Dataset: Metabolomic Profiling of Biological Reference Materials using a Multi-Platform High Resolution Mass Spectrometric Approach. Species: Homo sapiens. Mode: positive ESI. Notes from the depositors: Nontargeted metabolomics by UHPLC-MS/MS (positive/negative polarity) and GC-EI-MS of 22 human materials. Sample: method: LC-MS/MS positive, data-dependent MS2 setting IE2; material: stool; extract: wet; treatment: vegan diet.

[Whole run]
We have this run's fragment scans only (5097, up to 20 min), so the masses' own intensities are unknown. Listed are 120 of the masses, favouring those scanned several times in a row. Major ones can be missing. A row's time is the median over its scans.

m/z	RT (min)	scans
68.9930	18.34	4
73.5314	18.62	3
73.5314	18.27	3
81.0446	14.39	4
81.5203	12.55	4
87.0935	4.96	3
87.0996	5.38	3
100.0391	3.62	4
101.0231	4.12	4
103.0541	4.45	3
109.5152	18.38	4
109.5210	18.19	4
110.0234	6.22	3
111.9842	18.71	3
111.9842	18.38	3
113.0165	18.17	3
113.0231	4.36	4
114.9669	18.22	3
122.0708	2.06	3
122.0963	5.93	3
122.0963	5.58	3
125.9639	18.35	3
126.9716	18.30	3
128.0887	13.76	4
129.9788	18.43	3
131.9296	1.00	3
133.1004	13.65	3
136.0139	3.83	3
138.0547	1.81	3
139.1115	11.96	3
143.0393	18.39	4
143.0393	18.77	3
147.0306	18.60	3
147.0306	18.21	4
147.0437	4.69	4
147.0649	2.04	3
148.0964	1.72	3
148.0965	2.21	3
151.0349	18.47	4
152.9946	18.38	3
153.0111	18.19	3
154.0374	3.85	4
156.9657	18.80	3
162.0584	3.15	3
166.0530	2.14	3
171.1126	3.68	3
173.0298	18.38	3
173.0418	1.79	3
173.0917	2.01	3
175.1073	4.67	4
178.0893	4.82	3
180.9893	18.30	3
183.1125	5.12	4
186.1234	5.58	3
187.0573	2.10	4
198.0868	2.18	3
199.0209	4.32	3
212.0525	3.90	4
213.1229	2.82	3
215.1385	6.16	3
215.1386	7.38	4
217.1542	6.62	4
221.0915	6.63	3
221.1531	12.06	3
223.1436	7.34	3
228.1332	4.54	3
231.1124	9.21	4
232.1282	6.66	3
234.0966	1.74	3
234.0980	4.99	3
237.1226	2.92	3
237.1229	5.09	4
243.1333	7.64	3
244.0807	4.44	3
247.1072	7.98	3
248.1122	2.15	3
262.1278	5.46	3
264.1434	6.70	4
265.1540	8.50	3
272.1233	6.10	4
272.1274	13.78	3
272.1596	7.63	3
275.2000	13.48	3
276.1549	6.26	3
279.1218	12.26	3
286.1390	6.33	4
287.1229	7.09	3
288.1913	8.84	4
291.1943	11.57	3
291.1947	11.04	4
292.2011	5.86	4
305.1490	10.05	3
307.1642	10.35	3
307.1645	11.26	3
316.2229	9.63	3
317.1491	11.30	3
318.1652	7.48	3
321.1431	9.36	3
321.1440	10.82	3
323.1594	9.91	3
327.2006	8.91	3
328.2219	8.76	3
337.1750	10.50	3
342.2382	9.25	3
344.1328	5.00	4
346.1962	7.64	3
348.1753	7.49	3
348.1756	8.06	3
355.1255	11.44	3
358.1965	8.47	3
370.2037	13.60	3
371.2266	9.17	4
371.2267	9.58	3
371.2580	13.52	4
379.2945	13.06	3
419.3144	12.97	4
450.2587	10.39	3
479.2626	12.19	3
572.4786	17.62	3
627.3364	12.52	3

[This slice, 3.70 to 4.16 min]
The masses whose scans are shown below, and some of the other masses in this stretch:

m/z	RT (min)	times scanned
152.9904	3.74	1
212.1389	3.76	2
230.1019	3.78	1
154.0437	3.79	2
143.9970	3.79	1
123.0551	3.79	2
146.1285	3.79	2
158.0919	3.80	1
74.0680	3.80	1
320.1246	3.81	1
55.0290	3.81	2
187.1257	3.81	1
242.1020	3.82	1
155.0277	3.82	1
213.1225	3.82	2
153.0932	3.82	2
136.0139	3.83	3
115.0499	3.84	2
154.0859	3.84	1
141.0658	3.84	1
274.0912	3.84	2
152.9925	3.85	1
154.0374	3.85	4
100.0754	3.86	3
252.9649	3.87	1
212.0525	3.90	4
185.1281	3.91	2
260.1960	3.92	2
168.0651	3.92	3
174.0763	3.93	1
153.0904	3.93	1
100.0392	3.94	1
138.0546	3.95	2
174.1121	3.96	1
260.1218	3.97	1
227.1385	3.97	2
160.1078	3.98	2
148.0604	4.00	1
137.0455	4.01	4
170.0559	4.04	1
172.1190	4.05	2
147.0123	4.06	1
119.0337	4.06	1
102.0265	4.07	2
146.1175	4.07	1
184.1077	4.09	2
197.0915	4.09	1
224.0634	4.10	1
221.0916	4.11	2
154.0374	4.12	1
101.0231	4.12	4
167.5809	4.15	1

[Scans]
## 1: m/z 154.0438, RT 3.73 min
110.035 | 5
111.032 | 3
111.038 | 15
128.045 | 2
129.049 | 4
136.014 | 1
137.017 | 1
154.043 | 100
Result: Precursor loses HNCO to 111.038. Ion formula C5H5N4O2+; adduct and structure open. The selected precursor is its M+1 isotope peak.

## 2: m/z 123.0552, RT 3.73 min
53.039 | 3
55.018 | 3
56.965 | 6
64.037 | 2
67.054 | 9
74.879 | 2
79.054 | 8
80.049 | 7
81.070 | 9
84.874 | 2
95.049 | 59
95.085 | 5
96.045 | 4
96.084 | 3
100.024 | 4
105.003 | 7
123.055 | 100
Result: Precursor loses HNCO to 80.049. Ion formula C6H7N2O+; adduct and structure open.

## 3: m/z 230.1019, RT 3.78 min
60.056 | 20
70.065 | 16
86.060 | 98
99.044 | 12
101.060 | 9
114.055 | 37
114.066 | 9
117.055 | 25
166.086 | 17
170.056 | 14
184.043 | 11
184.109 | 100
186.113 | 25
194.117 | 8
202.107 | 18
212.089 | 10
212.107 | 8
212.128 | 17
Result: Precursor loses CO to 202.107, CO2 to 186.113, CH2O2 + H2O to 166.086. Best ion formula, uncertain: C10H16NO5+. This ion alone may not settle the call. (p = 0.80)

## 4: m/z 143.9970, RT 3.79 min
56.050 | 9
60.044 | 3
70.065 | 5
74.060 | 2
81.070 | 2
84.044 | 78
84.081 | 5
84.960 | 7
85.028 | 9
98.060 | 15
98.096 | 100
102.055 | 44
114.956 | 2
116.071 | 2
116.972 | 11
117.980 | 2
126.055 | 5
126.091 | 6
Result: No formula scored well. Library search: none.

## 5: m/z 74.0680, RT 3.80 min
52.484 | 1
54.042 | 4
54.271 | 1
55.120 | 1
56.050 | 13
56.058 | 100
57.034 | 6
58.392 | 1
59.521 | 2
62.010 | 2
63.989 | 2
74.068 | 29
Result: Precursor loses H2O to 56.058. Ion formula C4H9O+; adduct and structure open. The selected precursor is its M+1 isotope peak.

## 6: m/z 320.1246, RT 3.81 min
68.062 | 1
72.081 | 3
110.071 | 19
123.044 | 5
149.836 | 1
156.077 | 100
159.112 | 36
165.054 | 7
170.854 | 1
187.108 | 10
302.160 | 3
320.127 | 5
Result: By mass alone: 156.077 C6H10N3O2+, 123.044 C7H7O2+, 110.071 C5H8N3+. Formula candidates: C15H18N3O5+, score 0.13. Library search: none.

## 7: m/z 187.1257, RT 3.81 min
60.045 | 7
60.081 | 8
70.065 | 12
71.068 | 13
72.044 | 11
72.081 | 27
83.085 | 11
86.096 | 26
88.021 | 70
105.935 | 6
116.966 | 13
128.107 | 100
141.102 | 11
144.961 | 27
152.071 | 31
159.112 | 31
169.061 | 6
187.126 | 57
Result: Best ion formula, uncertain: C9H19N2S+. This scan alone may not settle the call.

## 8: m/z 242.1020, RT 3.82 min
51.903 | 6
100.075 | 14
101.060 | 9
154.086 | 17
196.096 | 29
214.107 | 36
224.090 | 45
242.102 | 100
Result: Precursor loses CO to 214.107, CH2O2 to 196.096. Ion formula C11H16NO5+; adduct and structure open. (p = 1.00)

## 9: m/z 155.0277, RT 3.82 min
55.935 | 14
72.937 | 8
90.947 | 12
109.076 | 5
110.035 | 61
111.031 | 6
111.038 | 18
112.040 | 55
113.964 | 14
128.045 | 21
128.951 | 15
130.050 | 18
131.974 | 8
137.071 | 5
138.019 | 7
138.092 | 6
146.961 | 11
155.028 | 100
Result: No formula scored well. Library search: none.

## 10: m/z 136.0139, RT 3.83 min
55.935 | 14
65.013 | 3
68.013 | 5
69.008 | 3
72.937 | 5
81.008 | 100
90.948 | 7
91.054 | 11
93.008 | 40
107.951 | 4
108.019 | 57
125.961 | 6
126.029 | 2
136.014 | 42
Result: Precursor loses CO to 108.019, HNCO to 93.008. By mass alone: 108.019 C4H2N3O+, 68.013 C3H2NO+. No formula scored well. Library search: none.

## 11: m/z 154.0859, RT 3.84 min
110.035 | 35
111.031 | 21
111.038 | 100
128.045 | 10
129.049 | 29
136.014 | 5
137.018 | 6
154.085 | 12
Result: Best ion formula, uncertain: C8H12NO2+.

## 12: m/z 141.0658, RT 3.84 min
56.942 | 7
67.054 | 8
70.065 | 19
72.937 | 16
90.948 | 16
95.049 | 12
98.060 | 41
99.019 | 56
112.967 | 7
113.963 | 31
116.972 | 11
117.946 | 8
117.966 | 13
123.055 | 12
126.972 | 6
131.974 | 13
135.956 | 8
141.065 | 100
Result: Precursor loses H2O to 123.055, C3H6 to 99.019, HNCO to 98.060. Best ion formula, uncertain: C6H9N2O2+.

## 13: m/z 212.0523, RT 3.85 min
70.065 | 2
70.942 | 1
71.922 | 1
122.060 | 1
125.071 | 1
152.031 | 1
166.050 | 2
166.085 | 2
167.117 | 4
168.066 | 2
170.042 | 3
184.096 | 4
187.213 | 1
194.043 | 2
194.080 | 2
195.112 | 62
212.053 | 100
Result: Ion formula C7H11NNaO5+; adduct and structure open.

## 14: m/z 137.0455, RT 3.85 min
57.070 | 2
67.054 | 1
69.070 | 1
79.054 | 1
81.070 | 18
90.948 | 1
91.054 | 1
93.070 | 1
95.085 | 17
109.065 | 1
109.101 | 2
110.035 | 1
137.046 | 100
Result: Ion C5H5N4O+, likely [M+H]+ of C5H4N4O; structure open.

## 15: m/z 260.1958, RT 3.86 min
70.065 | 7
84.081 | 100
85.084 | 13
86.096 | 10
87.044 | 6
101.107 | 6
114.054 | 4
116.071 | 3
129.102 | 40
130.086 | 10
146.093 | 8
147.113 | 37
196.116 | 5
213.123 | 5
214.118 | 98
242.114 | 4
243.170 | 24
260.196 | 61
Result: Precursor loses NH3 to 243.170. Tentatively H-Lys-Leu-OH, CC(C)CC(NC(=O)C(N)CCCCN)C(=O)O or a related isomer (C12H25N3O3, [M+H]+). (p = 0.51) Likely class: Carboxylic acids and derivatives. This scan alone may not settle the call.

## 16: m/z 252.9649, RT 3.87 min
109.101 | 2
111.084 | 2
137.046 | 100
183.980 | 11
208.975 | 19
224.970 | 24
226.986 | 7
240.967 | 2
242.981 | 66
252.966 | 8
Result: Precursor loses CO to 224.970, CO2 to 208.975. No formula scored well. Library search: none.

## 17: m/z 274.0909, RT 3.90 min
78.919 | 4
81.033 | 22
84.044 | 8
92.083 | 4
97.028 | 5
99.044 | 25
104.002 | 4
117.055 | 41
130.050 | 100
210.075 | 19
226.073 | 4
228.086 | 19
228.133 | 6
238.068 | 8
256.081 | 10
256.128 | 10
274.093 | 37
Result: Ion formula C11H16NO7+; adduct and structure open. (p = 0.99) Likely class: Carboxylic acids and derivatives.

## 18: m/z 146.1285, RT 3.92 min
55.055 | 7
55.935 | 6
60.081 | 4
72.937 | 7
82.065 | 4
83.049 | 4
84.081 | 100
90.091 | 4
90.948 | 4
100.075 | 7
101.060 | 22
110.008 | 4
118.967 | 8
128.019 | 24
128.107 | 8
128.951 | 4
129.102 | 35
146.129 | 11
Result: Ion C6H16N3O+, likely [M+H]+ of C6H15N3O; structure open. (p = 0.97). Likely class: Carboxylic acids and derivatives.
Ranked candidates for C6H15N3O [M+H]+: Lysinamide, NCCCCC(N)C(N)=O 0.48; other 0.52

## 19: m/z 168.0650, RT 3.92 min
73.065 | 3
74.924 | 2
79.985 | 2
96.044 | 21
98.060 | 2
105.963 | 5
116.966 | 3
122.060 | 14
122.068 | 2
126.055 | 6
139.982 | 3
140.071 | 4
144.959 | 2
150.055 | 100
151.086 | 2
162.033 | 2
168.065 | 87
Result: Ion formula C8H10NO3+; adduct and structure open. (p = 1.00)

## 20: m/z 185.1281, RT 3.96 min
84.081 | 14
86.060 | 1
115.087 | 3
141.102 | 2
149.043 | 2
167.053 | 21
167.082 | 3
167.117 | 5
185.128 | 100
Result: Precursor loses H2O to 167.117. Ion formula C9H17N2O2+; adduct and structure open.

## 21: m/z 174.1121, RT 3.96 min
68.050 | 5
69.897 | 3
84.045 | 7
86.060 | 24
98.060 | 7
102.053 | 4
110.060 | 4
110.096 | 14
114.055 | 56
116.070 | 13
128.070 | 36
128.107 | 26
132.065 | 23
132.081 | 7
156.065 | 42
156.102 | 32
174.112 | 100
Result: Ion C8H16NO3+, likely [M+H]+ of C8H15NO3; structure open. (p = 0.98) Likely class: Carboxylic acids and derivatives.

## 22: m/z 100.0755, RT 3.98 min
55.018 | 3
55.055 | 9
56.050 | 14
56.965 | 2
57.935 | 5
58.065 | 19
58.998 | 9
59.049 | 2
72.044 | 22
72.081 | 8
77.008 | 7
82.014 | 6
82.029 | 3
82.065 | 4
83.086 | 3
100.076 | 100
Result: Ion formula C5H10NO+; adduct and structure open. (p = 1.00)

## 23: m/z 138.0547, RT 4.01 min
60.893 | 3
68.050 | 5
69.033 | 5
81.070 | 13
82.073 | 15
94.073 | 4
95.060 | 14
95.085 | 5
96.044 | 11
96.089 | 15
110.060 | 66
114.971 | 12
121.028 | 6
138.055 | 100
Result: Ion formula C7H8NO2+; adduct and structure open. (p = 1.00)

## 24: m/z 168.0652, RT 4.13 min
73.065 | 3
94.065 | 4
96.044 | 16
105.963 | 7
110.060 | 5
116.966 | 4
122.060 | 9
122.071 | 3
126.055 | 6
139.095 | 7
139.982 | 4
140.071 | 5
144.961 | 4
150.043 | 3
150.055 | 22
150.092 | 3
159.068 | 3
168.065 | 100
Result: Ion C8H10NO3+, likely [M+H]+ of C8H9NO3; structure open. (p = 0.95)

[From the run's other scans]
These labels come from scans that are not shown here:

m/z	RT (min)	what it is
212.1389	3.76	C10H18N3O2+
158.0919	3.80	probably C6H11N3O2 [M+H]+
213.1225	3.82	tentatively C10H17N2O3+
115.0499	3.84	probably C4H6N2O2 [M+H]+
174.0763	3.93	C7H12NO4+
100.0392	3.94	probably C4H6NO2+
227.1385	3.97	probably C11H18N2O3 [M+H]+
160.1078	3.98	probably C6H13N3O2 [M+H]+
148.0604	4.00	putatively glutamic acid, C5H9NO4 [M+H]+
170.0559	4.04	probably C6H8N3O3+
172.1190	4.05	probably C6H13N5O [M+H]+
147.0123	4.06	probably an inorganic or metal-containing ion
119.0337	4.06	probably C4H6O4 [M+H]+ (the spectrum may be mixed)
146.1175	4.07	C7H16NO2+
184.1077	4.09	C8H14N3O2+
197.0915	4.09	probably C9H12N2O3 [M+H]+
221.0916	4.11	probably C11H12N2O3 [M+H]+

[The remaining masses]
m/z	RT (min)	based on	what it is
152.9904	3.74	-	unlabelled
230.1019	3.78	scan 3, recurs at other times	tentatively C10H16NO5+ (perhaps background, or a peak's tail)
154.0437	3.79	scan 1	perhaps an isotope peak of C5H5N4O2+
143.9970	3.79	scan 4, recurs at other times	unlabelled (perhaps background, or a peak's tail)
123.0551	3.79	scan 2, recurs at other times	probably C6H7N2O+ (perhaps background, or a peak's tail)
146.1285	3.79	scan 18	probably C6H15N3O [M+H]+
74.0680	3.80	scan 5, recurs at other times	perhaps an isotope peak of C4H9O+ (perhaps background, or a peak's tail)
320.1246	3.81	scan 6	unlabelled
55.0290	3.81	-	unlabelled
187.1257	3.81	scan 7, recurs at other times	tentatively C9H19N2S+ (perhaps background, or a peak's tail)
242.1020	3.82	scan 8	C11H16NO5+
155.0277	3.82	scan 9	unlabelled
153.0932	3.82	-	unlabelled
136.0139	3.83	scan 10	unlabelled
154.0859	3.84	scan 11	tentatively C8H12NO2+
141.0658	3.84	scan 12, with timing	probably [M+H-NH3]+ of the molecule that gives 158.0919 (C6H11N3O2)
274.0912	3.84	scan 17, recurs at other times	C11H16NO7+ (perhaps background, or a peak's tail)
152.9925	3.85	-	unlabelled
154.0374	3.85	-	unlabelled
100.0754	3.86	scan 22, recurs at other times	C5H10NO+ (perhaps background, or a peak's tail)
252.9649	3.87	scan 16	unlabelled
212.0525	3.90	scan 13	probably C7H11NNaO5+
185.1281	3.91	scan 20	probably C9H17N2O2+
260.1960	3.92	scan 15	tentatively H-Lys-Leu-OH or an isomer, C12H25N3O3 [M+H]+
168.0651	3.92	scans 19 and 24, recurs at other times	probably C8H9NO3 [M+H]+ (perhaps background, or a peak's tail)
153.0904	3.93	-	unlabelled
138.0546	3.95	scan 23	C7H8NO2+
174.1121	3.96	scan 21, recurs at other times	probably C8H15NO3 [M+H]+ (perhaps background, or a peak's tail)
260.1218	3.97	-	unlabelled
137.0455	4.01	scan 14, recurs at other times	probably C5H4N4O [M+H]+ (perhaps background, or a peak's tail)
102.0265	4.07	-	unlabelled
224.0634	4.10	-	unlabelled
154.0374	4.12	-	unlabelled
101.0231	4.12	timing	probably [M+H-H2O]+ of the molecule that gives 119.0337 (C4H6O4)
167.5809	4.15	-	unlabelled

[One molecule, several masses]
- At 3.80 min, 2 masses probably come from one molecule, C6H11N3O2: 158.0919 [M+H]+ and 141.0658 [M+H-NH3]+.
- At 4.06 min, 2 masses probably come from one molecule, C4H6O4: 119.0337 [M+H]+ and 101.0231 [M+H-H2O]+.